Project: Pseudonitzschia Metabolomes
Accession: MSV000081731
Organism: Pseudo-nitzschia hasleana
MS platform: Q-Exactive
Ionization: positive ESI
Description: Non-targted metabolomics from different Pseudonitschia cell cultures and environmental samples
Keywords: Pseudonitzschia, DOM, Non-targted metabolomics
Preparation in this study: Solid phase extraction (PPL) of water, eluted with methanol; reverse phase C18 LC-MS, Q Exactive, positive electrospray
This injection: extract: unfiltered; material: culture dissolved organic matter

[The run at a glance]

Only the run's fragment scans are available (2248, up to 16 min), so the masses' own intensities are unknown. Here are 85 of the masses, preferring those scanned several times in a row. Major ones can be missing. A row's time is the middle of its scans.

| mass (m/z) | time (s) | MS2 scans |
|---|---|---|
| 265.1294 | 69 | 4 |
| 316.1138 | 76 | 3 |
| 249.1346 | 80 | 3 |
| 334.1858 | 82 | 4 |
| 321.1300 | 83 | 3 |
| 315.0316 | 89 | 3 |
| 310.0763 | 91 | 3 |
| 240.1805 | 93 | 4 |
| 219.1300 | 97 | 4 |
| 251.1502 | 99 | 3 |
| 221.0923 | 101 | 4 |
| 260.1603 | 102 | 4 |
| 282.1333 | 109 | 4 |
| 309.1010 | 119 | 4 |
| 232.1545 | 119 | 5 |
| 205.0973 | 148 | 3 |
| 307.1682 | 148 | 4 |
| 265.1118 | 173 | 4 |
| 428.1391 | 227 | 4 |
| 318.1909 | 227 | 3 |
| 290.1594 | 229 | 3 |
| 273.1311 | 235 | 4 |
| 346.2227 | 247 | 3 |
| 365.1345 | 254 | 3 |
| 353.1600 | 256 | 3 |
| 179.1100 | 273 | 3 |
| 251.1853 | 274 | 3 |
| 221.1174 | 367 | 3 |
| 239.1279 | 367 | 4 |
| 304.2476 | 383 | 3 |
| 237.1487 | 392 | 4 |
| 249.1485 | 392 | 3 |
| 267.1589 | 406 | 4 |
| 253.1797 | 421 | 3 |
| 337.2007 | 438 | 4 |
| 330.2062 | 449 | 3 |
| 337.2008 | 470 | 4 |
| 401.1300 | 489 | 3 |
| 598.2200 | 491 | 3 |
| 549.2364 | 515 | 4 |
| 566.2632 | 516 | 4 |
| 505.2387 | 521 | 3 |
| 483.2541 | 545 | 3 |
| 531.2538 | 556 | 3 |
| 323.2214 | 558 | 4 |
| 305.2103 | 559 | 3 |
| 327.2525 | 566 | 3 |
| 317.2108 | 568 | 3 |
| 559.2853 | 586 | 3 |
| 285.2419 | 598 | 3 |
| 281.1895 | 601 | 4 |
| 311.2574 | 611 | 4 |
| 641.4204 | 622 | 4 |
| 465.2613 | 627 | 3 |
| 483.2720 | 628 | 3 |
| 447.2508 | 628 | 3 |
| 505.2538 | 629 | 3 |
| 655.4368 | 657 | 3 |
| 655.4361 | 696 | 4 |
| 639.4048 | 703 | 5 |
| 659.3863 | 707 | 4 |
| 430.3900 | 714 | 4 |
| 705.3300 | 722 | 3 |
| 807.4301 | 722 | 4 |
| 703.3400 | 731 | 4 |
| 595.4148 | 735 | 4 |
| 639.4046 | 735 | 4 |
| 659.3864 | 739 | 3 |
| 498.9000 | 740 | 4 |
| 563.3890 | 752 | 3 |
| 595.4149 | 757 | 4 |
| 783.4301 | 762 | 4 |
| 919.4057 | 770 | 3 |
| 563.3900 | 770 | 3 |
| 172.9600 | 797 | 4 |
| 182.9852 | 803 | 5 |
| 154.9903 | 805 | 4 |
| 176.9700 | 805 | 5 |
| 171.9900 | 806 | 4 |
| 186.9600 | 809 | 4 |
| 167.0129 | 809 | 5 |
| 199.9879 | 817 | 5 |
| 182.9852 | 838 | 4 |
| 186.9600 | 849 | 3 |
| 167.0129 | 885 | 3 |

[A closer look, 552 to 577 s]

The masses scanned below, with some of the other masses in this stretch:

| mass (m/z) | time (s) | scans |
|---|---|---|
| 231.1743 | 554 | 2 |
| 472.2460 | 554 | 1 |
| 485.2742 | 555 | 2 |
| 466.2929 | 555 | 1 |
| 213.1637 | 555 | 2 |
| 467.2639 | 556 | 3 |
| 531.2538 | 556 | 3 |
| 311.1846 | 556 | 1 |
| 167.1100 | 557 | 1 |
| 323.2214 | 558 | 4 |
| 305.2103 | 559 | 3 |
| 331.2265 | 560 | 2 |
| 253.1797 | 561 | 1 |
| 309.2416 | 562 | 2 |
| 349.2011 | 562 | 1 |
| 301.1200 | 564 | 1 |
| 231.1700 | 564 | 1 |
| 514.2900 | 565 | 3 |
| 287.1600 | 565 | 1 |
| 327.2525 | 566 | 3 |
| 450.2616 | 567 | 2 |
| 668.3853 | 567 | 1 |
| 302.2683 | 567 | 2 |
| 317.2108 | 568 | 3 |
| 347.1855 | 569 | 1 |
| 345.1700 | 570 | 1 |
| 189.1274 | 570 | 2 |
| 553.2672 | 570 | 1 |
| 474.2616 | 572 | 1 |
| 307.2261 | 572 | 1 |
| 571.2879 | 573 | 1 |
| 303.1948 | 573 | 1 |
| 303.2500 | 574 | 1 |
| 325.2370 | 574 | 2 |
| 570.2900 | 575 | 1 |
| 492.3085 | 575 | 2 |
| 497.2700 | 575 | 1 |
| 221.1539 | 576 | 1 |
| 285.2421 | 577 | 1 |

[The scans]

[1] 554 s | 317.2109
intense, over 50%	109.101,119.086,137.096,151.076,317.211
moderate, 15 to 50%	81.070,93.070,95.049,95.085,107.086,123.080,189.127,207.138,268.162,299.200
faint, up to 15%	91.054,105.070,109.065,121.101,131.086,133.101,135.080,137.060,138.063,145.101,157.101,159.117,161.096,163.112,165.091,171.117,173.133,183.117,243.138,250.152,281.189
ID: Ion formula C20H29O3+; adduct and structure open. (p = 1.00).
Peaks: m/z 81.070 C6H9+; m/z 91.054 C7H7+; m/z 93.070 C7H9+; m/z 95.049 C6H7O+; m/z 95.085 C7H11+; m/z 105.070 C8H9+; m/z 107.086 C8H11+; m/z 109.065 C7H9O+; m/z 109.101 C8H13+; m/z 119.086 C9H11+ (loss of C11H18O3); m/z 121.101 C9H13+ (loss of C11H16O3); m/z 123.080 C8H11O+ (loss of C12H18O2); m/z 131.086 C10H11+ (loss of C10H18O3); m/z 133.101 C10H13+ (loss of C10H16O3); m/z 135.080 C9H11O+ (loss of C11H18O2); m/z 137.060 C8H9O2+ (loss of C12H20O); m/z 137.096 C9H13O+ (loss of C11H16O2); m/z 145.101 C11H13+ (loss of C9H16O3); m/z 151.076 C9H11O2+ (loss of C11H18O); m/z 157.101 C12H13+ (loss of C8H16O3); m/z 159.117 C12H15+ (loss of C8H14O3); m/z 161.096 C11H13O+ (loss of C9H16O2); m/z 163.112 C11H15O+ (loss of C9H14O2); m/z 165.091 C10H13O2+ (loss of C10H16O); m/z 171.117 C13H15+ (loss of C7H14O3); m/z 173.133 C13H17+ (loss of C7H12O3); m/z 183.117 C14H15+ (loss of C6H14O3); m/z 189.127 C13H17O+ (loss of C7H12O2); m/z 207.138 C13H19O2+ (loss of C7H10O); m/z 243.138 C16H19O2+ (loss of C4H10O); m/z 317.211 C20H29O3+ precursor

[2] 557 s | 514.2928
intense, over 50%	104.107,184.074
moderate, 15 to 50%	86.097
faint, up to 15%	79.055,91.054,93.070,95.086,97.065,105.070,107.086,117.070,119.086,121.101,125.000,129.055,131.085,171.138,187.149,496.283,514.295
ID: [M+H]+ of LPC 18:5, C26H44NO7P (rule-based lipid annotation). The chain is known only by its carbons and double bonds.
Peaks: m/z 86.097 C5H12N+; m/z 104.107 C5H14NO+; m/z 125.000 C2H6O4P+; m/z 184.074 C5H15NO4P+; m/z 496.283 C26H43NO6P+ (loss of H2O); m/z 514.295 C26H45NO7P+ precursor

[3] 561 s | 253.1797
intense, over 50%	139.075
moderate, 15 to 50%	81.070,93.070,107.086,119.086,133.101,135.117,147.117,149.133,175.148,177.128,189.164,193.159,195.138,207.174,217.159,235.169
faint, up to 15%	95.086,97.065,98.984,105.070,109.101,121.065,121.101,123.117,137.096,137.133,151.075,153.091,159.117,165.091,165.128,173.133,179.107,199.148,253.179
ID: Ion C15H25O3+, likely [M+H]+ of C15H24O3; structure open. (p = 0.90).
Peaks: m/z 81.070 C6H9+ (loss of C9H16O3); m/z 93.070 C7H9+ (loss of C8H16O3); m/z 95.086 C7H11+ (loss of C8H14O3); m/z 97.065 C6H9O+ (loss of C9H16O2); m/z 105.070 C8H9+ (loss of C7H16O3); m/z 107.086 C8H11+ (loss of C7H14O3); m/z 109.101 C8H13+ (loss of C7H12O3); m/z 119.086 C9H11+ (loss of C6H14O3); m/z 121.065 C8H9O+ (loss of C7H16O2); m/z 121.101 C9H13+ (loss of C6H12O3); m/z 123.117 C9H15+ (loss of C6H10O3); m/z 133.101 C10H13+ (loss of C5H12O3); m/z 135.117 C10H15+ (loss of C5H10O3); m/z 137.096 C9H13O+ (loss of C6H12O2); m/z 137.133 C10H17+ (loss of C5H8O3); m/z 139.075 C8H11O2+ (loss of C7H14O); m/z 147.117 C11H15+ (loss of C4H10O3); m/z 149.133 C11H17+ (loss of C4H8O3); m/z 151.075 C9H11O2+ (loss of C6H14O); m/z 159.117 C12H15+; m/z 165.091 C10H13O2+ (loss of C5H12O); m/z 165.128 C11H17O+ (loss of C4H8O2); m/z 173.133 C13H17+; m/z 175.148 C13H19+ (loss of C2H6O3); m/z 177.128 C12H17O+ (loss of C3H8O2); m/z 179.107 C11H15O2+ (loss of C4H10O); m/z 189.164 C14H21+ (loss of CH2O2 + H2O); m/z 193.159 C13H21O+ (loss of C2H4O2); m/z 195.138 C12H19O2+ (loss of C3H6O); m/z 199.148 C15H19+ (loss of 3 H2O); m/z 207.174 C14H23O+ (loss of CH2O2); m/z 217.159 C15H21O+ (loss of 2 H2O); m/z 235.169 C15H23O2+ (loss of H2O); m/z 253.179 C15H25O3+ precursor

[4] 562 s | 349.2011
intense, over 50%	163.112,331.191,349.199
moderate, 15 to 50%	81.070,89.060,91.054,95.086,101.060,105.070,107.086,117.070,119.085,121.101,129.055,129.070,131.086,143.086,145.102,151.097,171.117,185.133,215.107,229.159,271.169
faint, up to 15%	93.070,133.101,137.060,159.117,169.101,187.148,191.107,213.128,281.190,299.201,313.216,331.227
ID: Ion formula C20H29O5+; adduct and structure open. (p = 1.00).
Peaks: m/z 81.070 C6H9+; m/z 91.054 C7H7+; m/z 93.070 C7H9+; m/z 95.086 C7H11+; m/z 101.060 C5H9O2+; m/z 105.070 C8H9+; m/z 107.086 C8H11+; m/z 117.070 C9H9+; m/z 119.085 C9H11+; m/z 121.101 C9H13+; m/z 129.055 C6H9O3+; m/z 129.070 C10H9+; m/z 131.086 C10H11+; m/z 133.101 C10H13+; m/z 137.060 C8H9O2+; m/z 143.086 C11H11+; m/z 145.102 C11H13+; m/z 151.097 C6H15O4+ (loss of C14H14O); m/z 159.117 C12H15+ (loss of C8H14O5); m/z 163.112 C11H15O+ (loss of C9H14O4); m/z 169.101 C13H13+ (loss of C7H16O5); m/z 171.117 C13H15+ (loss of C7H14O5); m/z 185.133 C14H17+ (loss of C6H12O5); m/z 187.148 C14H19+ (loss of C6H10O5); m/z 191.107 C12H15O2+ (loss of C8H14O3); m/z 213.128 C15H17O+ (loss of C5H12O4); m/z 215.107 C14H15O2+ (loss of C6H14O3); m/z 229.159 C16H21O+ (loss of C4H8O4); m/z 271.169 C18H23O2+ (loss of C2H6O3); m/z 331.191 C20H27O4+ (loss of H2O); m/z 349.199 C20H29O5+ precursor

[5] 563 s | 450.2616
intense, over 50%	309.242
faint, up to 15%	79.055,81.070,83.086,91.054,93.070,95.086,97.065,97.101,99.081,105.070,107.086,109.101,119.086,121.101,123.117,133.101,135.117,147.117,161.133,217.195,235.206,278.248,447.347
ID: Lipid: LPE 16:2 (C21H40NO7P, [M+H]+).
Peaks: m/z 81.070 C6H9+; m/z 83.086 C6H11+; m/z 95.086 C7H11+; m/z 109.101 C8H13+; m/z 309.242 C19H33O3+ (loss of C2H8NO4P)

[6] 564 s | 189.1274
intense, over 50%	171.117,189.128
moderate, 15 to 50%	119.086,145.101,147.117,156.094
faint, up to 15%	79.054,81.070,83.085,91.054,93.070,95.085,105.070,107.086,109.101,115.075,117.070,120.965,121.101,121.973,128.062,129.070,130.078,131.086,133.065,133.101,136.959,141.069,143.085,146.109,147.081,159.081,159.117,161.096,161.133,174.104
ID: Ion formula C13H17O+; adduct and structure open. (p = 1.00).
Peaks: m/z 91.054 C7H7+ (loss of C6H10O); m/z 93.070 C7H9+ (loss of C6H8O); m/z 105.070 C8H9+ (loss of C5H8O); m/z 107.086 C8H11+ (loss of C5H6O); m/z 117.070 C9H9+ (loss of C4H8O); m/z 119.086 C9H11+ (loss of C4H6O); m/z 129.070 C10H9+ (loss of C3H8O); m/z 131.086 C10H11+ (loss of C3H6O); m/z 133.065 C9H9O+ (loss of C4H8); m/z 133.101 C10H13+ (loss of C3H4O); m/z 143.085 C11H11+ (loss of C2H6O); m/z 145.101 C11H13+ (loss of C2H4O); m/z 147.081 C10H11O+ (loss of C3H6); m/z 147.117 C11H15+ (loss of C2H2O); m/z 156.094 C12H12+•; m/z 159.117 C12H15+ (loss of CH2O); m/z 161.096 C11H13O+ (loss of C2H4); m/z 161.133 C12H17+ (loss of CO); m/z 171.117 C13H15+ (loss of H2O); m/z 174.104 C12H14O+•; m/z 189.128 C13H17O+ precursor

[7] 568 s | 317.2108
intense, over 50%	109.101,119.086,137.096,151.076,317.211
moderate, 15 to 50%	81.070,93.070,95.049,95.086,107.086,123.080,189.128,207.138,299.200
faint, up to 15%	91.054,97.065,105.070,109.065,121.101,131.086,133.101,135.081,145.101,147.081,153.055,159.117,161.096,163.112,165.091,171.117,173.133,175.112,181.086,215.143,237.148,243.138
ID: Ion C20H29O3+, likely [M+H]+ of C20H28O3; structure open. (p = 0.80).
Structure candidates for C20H28O3 [M+H]+, most likely first: 0.16 hydroxyretinoate, CC(C=CC1=C(C)C(O)CCC1(C)C)=CC=CC(C)=CC(=O)O; 0.07 CC(C=CC1=C(C)C(=O)C(O)CC1(C)C)=CC=CC(C)=CCO; 0.05 CC(C=CC=C(C)C=CC(=O)C1(C)CC(O)CC1(C)C)=CC=O; 0.03 CC(C=CC=C(C)C=CC12OC1(C)CC(O)CC2(C)C)=CC=O (in silico); 0.69 not listed
Peaks: m/z 81.070 C6H9+; m/z 91.054 C7H7+; m/z 93.070 C7H9+; m/z 95.049 C6H7O+; m/z 95.086 C7H11+; m/z 97.065 C6H9O+; m/z 105.070 C8H9+; m/z 107.086 C8H11+; m/z 109.065 C7H9O+; m/z 109.101 C8H13+; m/z 119.086 C9H11+ (loss of C11H18O3); m/z 121.101 C9H13+ (loss of C11H16O3); m/z 123.080 C8H11O+ (loss of C12H18O2); m/z 131.086 C10H11+ (loss of C10H18O3); m/z 133.101 C10H13+ (loss of C10H16O3); m/z 135.081 C9H11O+ (loss of C11H18O2); m/z 137.096 C9H13O+ (loss of C11H16O2); m/z 145.101 C11H13+ (loss of C9H16O3); m/z 147.081 C10H11O+ (loss of C10H18O2); m/z 151.076 C9H11O2+ (loss of C11H18O); m/z 153.055 C8H9O3+ (loss of C12H20); m/z 159.117 C12H15+ (loss of C8H14O3); m/z 161.096 C11H13O+ (loss of C9H16O2); m/z 163.112 C11H15O+ (loss of C9H14O2); m/z 165.091 C10H13O2+ (loss of C10H16O); m/z 171.117 C13H15+ (loss of C7H14O3); m/z 173.133 C13H17+ (loss of C7H12O3); m/z 175.112 C12H15O+ (loss of C8H14O2); m/z 181.086 C10H13O3+ (loss of C10H16); m/z 189.128 C13H17O+ (loss of C7H12O2); m/z 207.138 C13H19O2+ (loss of C7H10O); m/z 215.143 C15H19O+ (loss of C5H10O2); m/z 237.148 C14H21O3+ (loss of C6H8); m/z 243.138 C16H19O2+ (loss of C4H10O); m/z 299.200 C20H27O2+ (loss of H2O); m/z 317.211 C20H29O3+ precursor

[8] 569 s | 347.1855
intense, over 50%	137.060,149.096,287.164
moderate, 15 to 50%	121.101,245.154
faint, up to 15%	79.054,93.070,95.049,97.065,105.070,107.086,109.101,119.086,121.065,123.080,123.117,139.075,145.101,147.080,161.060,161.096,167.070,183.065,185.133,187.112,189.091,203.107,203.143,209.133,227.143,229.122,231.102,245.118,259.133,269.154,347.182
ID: Ion formula C20H27O5+; adduct and structure open. (p = 0.99).
Peaks: m/z 93.070 C7H9+; m/z 107.086 C8H11+; m/z 121.101 C9H13+; m/z 123.117 C9H15+; m/z 137.060 C8H9O2+; m/z 139.075 C8H11O2+; m/z 149.096 C10H13O+ (loss of C10H14O4); m/z 161.096 C11H13O+ (loss of C9H14O4); m/z 167.070 C9H11O3+ (loss of C11H16O2); m/z 187.112 C13H15O+ (loss of C7H12O4); m/z 203.107 C13H15O2+ (loss of C7H12O3); m/z 227.143 C16H19O+ (loss of C4H8O4); m/z 229.122 C15H17O2+ (loss of C5H10O3); m/z 245.154 C16H21O2+ (loss of C4H6O3); m/z 259.133 C16H19O3+ (loss of C4H8O2); m/z 287.164 C18H23O3+ (loss of C2H4O2); m/z 347.182 C20H27O5+ precursor

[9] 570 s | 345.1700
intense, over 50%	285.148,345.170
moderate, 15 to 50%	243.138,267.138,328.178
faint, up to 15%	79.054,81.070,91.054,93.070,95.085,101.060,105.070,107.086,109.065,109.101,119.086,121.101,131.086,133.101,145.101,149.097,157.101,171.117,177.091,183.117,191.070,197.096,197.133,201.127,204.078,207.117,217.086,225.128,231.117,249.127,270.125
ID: Ion formula C20H25O5+; adduct and structure open. (p = 1.00).
Peaks: m/z 79.054 C6H7+; m/z 81.070 C6H9+; m/z 91.054 C7H7+; m/z 93.070 C7H9+; m/z 95.085 C7H11+; m/z 101.060 C5H9O2+; m/z 105.070 C8H9+; m/z 107.086 C8H11+; m/z 109.065 C7H9O+; m/z 109.101 C8H13+; m/z 119.086 C9H11+; m/z 121.101 C9H13+; m/z 131.086 C10H11+; m/z 133.101 C10H13+; m/z 145.101 C11H13+; m/z 149.097 C10H13O+ (loss of C10H12O4); m/z 157.101 C12H13+ (loss of C8H12O5); m/z 171.117 C13H15+ (loss of C7H10O5); m/z 177.091 C11H13O2+ (loss of C9H12O3); m/z 183.117 C14H15+ (loss of C6H10O5); m/z 191.070 C11H11O3+ (loss of C9H14O2); m/z 197.096 C14H13O+ (loss of C6H12O4); m/z 197.133 C15H17+ (loss of C5H8O5); m/z 201.127 C14H17O+ (loss of C6H8O4); m/z 207.117 C16H15+ (loss of C4H10O5); m/z 217.086 C13H13O3+ (loss of C7H12O2); m/z 225.128 C16H17O+ (loss of C4H8O4); m/z 231.117 C18H15+; m/z 243.138 C16H19O2+ (loss of C4H6O3); m/z 249.127 C18H17O+; m/z 267.138 C18H19O2+ (loss of C2H6O3); m/z 285.148 C18H21O3+ (loss of C2H4O2); m/z 345.170 C20H25O5+ precursor

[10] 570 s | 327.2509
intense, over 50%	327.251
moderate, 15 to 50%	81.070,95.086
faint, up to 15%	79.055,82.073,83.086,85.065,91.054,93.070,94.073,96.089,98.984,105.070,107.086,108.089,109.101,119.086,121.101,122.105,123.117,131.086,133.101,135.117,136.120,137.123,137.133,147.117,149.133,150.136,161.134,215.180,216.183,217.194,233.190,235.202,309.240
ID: Losses from the precursor: H2O to 309.240. Small ions: 123.117 C9H15+, 121.101 C9H13+, 119.086 C9H11+, 109.101 C8H13+, 107.086 C8H11+, 105.070 C8H9+, 95.086 C7H11+, 93.070 C7H9+, 91.054 C7H7+, 85.065 C5H9O+, 83.086 C6H11+, 81.070 C6H9+, 79.055 C6H7+. Tentative formulas, best first: C17H36NaO4+ 0.08. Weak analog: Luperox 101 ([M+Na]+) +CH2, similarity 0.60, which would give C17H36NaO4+.

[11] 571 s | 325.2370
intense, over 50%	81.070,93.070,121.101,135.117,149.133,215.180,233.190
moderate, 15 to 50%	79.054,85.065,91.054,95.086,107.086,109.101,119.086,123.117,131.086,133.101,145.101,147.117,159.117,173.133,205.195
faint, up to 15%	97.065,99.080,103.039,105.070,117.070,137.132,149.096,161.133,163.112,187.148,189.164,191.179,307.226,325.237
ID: Likely the lipid MG 16:3 (C19H32O4, [M+H]+). (p = 0.88).
Peaks: m/z 79.054 C6H7+; m/z 81.070 C6H9+; m/z 85.065 C5H9O+; m/z 91.054 C7H7+; m/z 93.070 C7H9+; m/z 95.086 C7H11+; m/z 97.065 C6H9O+; m/z 99.080 C6H11O+; m/z 103.039 C4H7O3+; m/z 105.070 C8H9+; m/z 107.086 C8H11+; m/z 109.101 C8H13+; m/z 117.070 C9H9+; m/z 119.086 C9H11+; m/z 121.101 C9H13+; m/z 123.117 C9H15+; m/z 131.086 C10H11+; m/z 133.101 C10H13+ (loss of C9H20O4); m/z 135.117 C10H15+ (loss of C9H18O4); m/z 137.132 C10H17+ (loss of C9H16O4); m/z 145.101 C11H13+; m/z 147.117 C11H15+ (loss of C8H18O4); m/z 149.096 C10H13O+ (loss of C9H20O3); m/z 149.133 C11H17+ (loss of C8H16O4); m/z 159.117 C12H15+; m/z 161.133 C12H17+ (loss of C7H16O4); m/z 163.112 C11H15O+ (loss of C8H18O3); m/z 173.133 C13H17+; m/z 189.164 C14H21+ (loss of C5H12O4); m/z 191.179 C14H23+ (loss of C5H10O4); m/z 205.195 C15H25+ (loss of C4H8O4); m/z 215.180 C16H23+; m/z 233.190 C16H25O+ (loss of C3H8O3); m/z 307.226 C19H31O3+ (loss of H2O); m/z 325.237 C19H33O4+ precursor

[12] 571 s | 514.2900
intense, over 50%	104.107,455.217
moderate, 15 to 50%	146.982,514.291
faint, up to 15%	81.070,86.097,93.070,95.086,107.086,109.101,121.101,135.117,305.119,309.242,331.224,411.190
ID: Lipid LPC 16:2 (C24H46NO7P, [M+Na]+); chains and positions are not fixed. (p = 0.99).
Peaks: m/z 86.097 C5H12N+; m/z 104.107 C5H14NO+; m/z 146.982 C2H5NaO4P+; m/z 309.242 C19H33O3+; m/z 455.217 C21H37NaO7P+ (loss of C3H9N); m/z 514.291 C24H46NNaO7P+ precursor

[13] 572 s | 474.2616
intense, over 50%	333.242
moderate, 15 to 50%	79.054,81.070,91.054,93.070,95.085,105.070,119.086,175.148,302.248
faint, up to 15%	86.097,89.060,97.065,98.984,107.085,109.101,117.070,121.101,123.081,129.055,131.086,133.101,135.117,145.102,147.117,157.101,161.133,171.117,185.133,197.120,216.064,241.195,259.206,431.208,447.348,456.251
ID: Level 3: LPE 18:4 | C23H40NO7P | [M+H]+.
Peaks: m/z 79.054 C6H7+; m/z 81.070 C6H9+; m/z 89.060 C4H9O2+; m/z 91.054 C7H7+; m/z 93.070 C7H9+; m/z 95.085 C7H11+; m/z 97.065 C6H9O+; m/z 98.984 H4O4P+; m/z 105.070 C8H9+; m/z 107.085 C8H11+; m/z 109.101 C8H13+; m/z 117.070 C9H9+; m/z 119.086 C9H11+; m/z 121.101 C9H13+; m/z 123.081 C8H11O+; m/z 129.055 C6H9O3+; m/z 131.086 C10H11+; m/z 133.101 C10H13+; m/z 135.117 C10H15+; m/z 145.102 C11H13+; m/z 147.117 C11H15+; m/z 157.101 C12H13+; m/z 161.133 C12H17+; m/z 171.117 C13H15+; m/z 175.148 C13H19+; m/z 185.133 C14H17+; m/z 197.120 C14H15N+•; m/z 216.064 C5H15NO6P+; m/z 241.195 C18H25+; m/z 259.206 C18H27O+; m/z 302.248 C20H32NO+ (loss of C3H9O6P); m/z 333.242 C21H33O3+ (loss of C2H8NO4P); m/z 431.208 C20H34NO7P+•; m/z 456.251 C23H39NO6P+ (loss of H2O)

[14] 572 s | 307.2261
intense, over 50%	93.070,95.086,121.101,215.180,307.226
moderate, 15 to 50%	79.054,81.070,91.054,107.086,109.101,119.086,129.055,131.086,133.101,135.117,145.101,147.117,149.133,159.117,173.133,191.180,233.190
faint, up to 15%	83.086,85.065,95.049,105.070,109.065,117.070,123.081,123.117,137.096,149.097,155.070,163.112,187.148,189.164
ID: Elutes with scan 11, and together they fit one molecule, C19H32O4, as [M+H]+ there and [M+H-H2O]+ here. The ion is then C19H31O3+.
Peaks: m/z 79.054 C6H7+; m/z 81.070 C6H9+; m/z 83.086 C6H11+; m/z 85.065 C5H9O+; m/z 91.054 C7H7+; m/z 93.070 C7H9+; m/z 95.049 C6H7O+; m/z 95.086 C7H11+; m/z 105.070 C8H9+; m/z 107.086 C8H11+; m/z 109.065 C7H9O+ (loss of C12H22O2); m/z 109.101 C8H13+ (loss of C11H18O3); m/z 117.070 C9H9+ (loss of C10H22O3); m/z 119.086 C9H11+ (loss of C10H20O3); m/z 121.101 C9H13+ (loss of C10H18O3); m/z 123.081 C8H11O+ (loss of C11H20O2); m/z 123.117 C9H15+ (loss of C10H16O3); m/z 129.055 C6H9O3+ (loss of C13H22); m/z 131.086 C10H11+ (loss of C9H20O3); m/z 133.101 C10H13+ (loss of C9H18O3); m/z 135.117 C10H15+ (loss of C9H16O3); m/z 137.096 C9H13O+ (loss of C10H18O2); m/z 145.101 C11H13+ (loss of C8H18O3); m/z 147.117 C11H15+ (loss of C8H16O3); m/z 149.097 C10H13O+ (loss of C9H18O2); m/z 149.133 C11H17+ (loss of C8H14O3); m/z 155.070 C8H11O3+ (loss of C11H20); m/z 159.117 C12H15+ (loss of C7H16O3); m/z 163.112 C11H15O+ (loss of C8H16O2); m/z 173.133 C13H17+ (loss of C6H14O3); m/z 187.148 C14H19+ (loss of C5H12O3); m/z 189.164 C14H21+ (loss of C5H10O3); m/z 191.180 C14H23+ (loss of C5H8O3); m/z 215.180 C16H23+ (loss of C3H8O3); m/z 233.190 C16H25O+ (loss of C3H6O2); m/z 307.226 C19H31O3+ precursor

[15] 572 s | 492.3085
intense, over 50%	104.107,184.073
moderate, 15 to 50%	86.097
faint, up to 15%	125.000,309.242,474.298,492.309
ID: Lipid: LPC 16:2 (C24H46NO7P, [M+H]+). The chain is known only by its carbons and double bonds.
Peaks: m/z 86.097 C5H12N+; m/z 104.107 C5H14NO+; m/z 125.000 C2H6O4P+; m/z 184.073 C5H15NO4P+; m/z 474.298 C24H45NO6P+ (loss of H2O); m/z 492.309 C24H47NO7P+ precursor

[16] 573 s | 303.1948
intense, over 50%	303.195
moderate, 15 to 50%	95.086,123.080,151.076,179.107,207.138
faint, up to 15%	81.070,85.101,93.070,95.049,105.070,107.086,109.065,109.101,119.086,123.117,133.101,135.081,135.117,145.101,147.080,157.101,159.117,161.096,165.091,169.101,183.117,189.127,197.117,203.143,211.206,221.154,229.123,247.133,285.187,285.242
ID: Ion formula C19H27O3+; adduct and structure open. (p = 1.00).
Peaks: m/z 81.070 C6H9+; m/z 85.101 C6H13+; m/z 93.070 C7H9+; m/z 95.049 C6H7O+; m/z 95.086 C7H11+; m/z 105.070 C8H9+ (loss of C11H18O3); m/z 107.086 C8H11+ (loss of C11H16O3); m/z 109.065 C7H9O+ (loss of C12H18O2); m/z 109.101 C8H13+ (loss of C11H14O3); m/z 119.086 C9H11+ (loss of C10H16O3); m/z 123.080 C8H11O+ (loss of C11H16O2); m/z 123.117 C9H15+ (loss of C10H12O3); m/z 133.101 C10H13+ (loss of C9H14O3); m/z 135.081 C9H11O+ (loss of C10H16O2); m/z 135.117 C10H15+ (loss of C9H12O3); m/z 145.101 C11H13+ (loss of C8H14O3); m/z 147.080 C10H11O+ (loss of C9H16O2); m/z 151.076 C9H11O2+ (loss of C10H16O); m/z 157.101 C12H13+ (loss of C7H14O3); m/z 159.117 C12H15+ (loss of C7H12O3); m/z 161.096 C11H13O+ (loss of C8H14O2); m/z 165.091 C10H13O2+ (loss of C9H14O); m/z 169.101 C13H13+ (loss of C6H14O3); m/z 179.107 C11H15O2+ (loss of C8H12O); m/z 183.117 C14H15+ (loss of C5H12O3); m/z 189.127 C13H17O+ (loss of C6H10O2); m/z 197.117 C11H17O3+ (loss of C8H10); m/z 203.143 C14H19O+ (loss of C5H8O2); m/z 207.138 C13H19O2+ (loss of C6H8O); m/z 221.154 C14H21O2+ (loss of C5H6O); m/z 229.123 C15H17O2+ (loss of C4H10O); m/z 247.133 C15H19O3+ (loss of C4H8); m/z 303.195 C19H27O3+ precursor

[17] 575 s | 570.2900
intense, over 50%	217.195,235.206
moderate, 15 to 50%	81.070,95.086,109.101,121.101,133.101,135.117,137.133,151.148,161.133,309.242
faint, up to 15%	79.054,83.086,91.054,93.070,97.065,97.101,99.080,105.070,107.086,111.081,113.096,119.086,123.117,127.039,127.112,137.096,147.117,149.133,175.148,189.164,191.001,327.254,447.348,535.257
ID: Small ions: 161.133 C12H17+, 151.148 C11H19+, 149.133 C11H17+, 147.117 C11H15+, 137.133 C10H17+, 135.117 C10H15+, 133.101 C10H13+, 127.112 C8H15O+, 123.117 C9H15+, 121.101 C9H13+, 119.086 C9H11+, 113.096 C7H13O+, 109.101 C8H13+, 107.086 C8H11+, 105.070 C8H9+, 99.080 C6H11O+, 97.065 C6H9O+, 95.086 C7H11+, 93.070 C7H9+, 91.054 C7H7+, 83.086 C6H11+, 81.070 C6H9+. Tentative formulas, best first: C28H44NO11+ 0.44.

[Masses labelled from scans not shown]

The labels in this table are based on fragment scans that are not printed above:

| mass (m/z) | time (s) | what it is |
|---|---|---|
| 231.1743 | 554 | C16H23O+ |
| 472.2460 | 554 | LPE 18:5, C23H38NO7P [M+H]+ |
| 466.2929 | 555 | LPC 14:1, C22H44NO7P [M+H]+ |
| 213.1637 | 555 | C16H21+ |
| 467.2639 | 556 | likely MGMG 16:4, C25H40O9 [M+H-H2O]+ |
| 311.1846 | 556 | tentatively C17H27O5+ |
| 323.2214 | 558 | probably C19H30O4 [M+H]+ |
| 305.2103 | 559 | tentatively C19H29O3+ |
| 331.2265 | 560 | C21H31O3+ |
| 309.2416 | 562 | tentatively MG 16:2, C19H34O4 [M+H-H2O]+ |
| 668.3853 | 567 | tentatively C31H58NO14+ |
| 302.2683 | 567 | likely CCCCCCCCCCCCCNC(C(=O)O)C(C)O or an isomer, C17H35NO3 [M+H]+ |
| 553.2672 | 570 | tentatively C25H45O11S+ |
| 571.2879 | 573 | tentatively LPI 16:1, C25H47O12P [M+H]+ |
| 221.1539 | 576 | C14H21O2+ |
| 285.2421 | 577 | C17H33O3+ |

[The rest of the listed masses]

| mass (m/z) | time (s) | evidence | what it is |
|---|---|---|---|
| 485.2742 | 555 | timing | probably [M+H]+ of the molecule that gives 467.2639 (likely MGMG 16:4) |
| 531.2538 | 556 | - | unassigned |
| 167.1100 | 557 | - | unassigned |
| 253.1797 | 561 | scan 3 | probably C15H24O3 [M+H]+ |
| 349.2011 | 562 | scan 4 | C20H29O5+ |
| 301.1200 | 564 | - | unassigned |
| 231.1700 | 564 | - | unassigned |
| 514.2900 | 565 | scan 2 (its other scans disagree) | LPC 18:5, C26H44NO7P [M+H]+ |
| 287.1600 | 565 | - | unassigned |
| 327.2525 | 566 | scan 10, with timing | probably [M+H]+ of the molecule that gives 309.2416 (tentatively MG 16:2) |
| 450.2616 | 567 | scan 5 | LPE 16:2, C21H40NO7P [M+H]+ |
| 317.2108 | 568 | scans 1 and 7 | probably C20H28O3 [M+H]+ |
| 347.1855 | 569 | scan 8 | C20H27O5+ |
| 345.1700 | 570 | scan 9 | C20H25O5+ |
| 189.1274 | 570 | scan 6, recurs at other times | C13H17O+ (perhaps background, or a peak's tail) |
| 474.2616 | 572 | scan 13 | LPE 18:4, C23H40NO7P [M+H]+ |
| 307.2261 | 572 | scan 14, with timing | probably [M+H-H2O]+ of the molecule that gives 325.2370 (likely MG 16:3) |
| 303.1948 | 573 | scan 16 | C19H27O3+ |
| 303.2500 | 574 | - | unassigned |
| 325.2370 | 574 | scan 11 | likely MG 16:3, C19H32O4 [M+H]+ |
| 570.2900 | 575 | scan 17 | unassigned |
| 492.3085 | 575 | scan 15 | LPC 16:2, C24H46NO7P [M+H]+ |
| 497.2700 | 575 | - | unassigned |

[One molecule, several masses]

- At 556 s, 2 masses probably come from one molecule, likely MGMG 16:4 (C25H40O9): 467.2639 [M+H-H2O]+ and 485.2742 [M+H]+.
- At 562 s, 2 masses probably come from one molecule, tentatively MG 16:2 (C19H34O4): 309.2416 [M+H-H2O]+ and 327.2525 [M+H]+.
- At 574 s, 2 masses probably come from one molecule, likely MG 16:3 (C19H32O4): 325.2370 [M+H]+ and 307.2261 [M+H-H2O]+.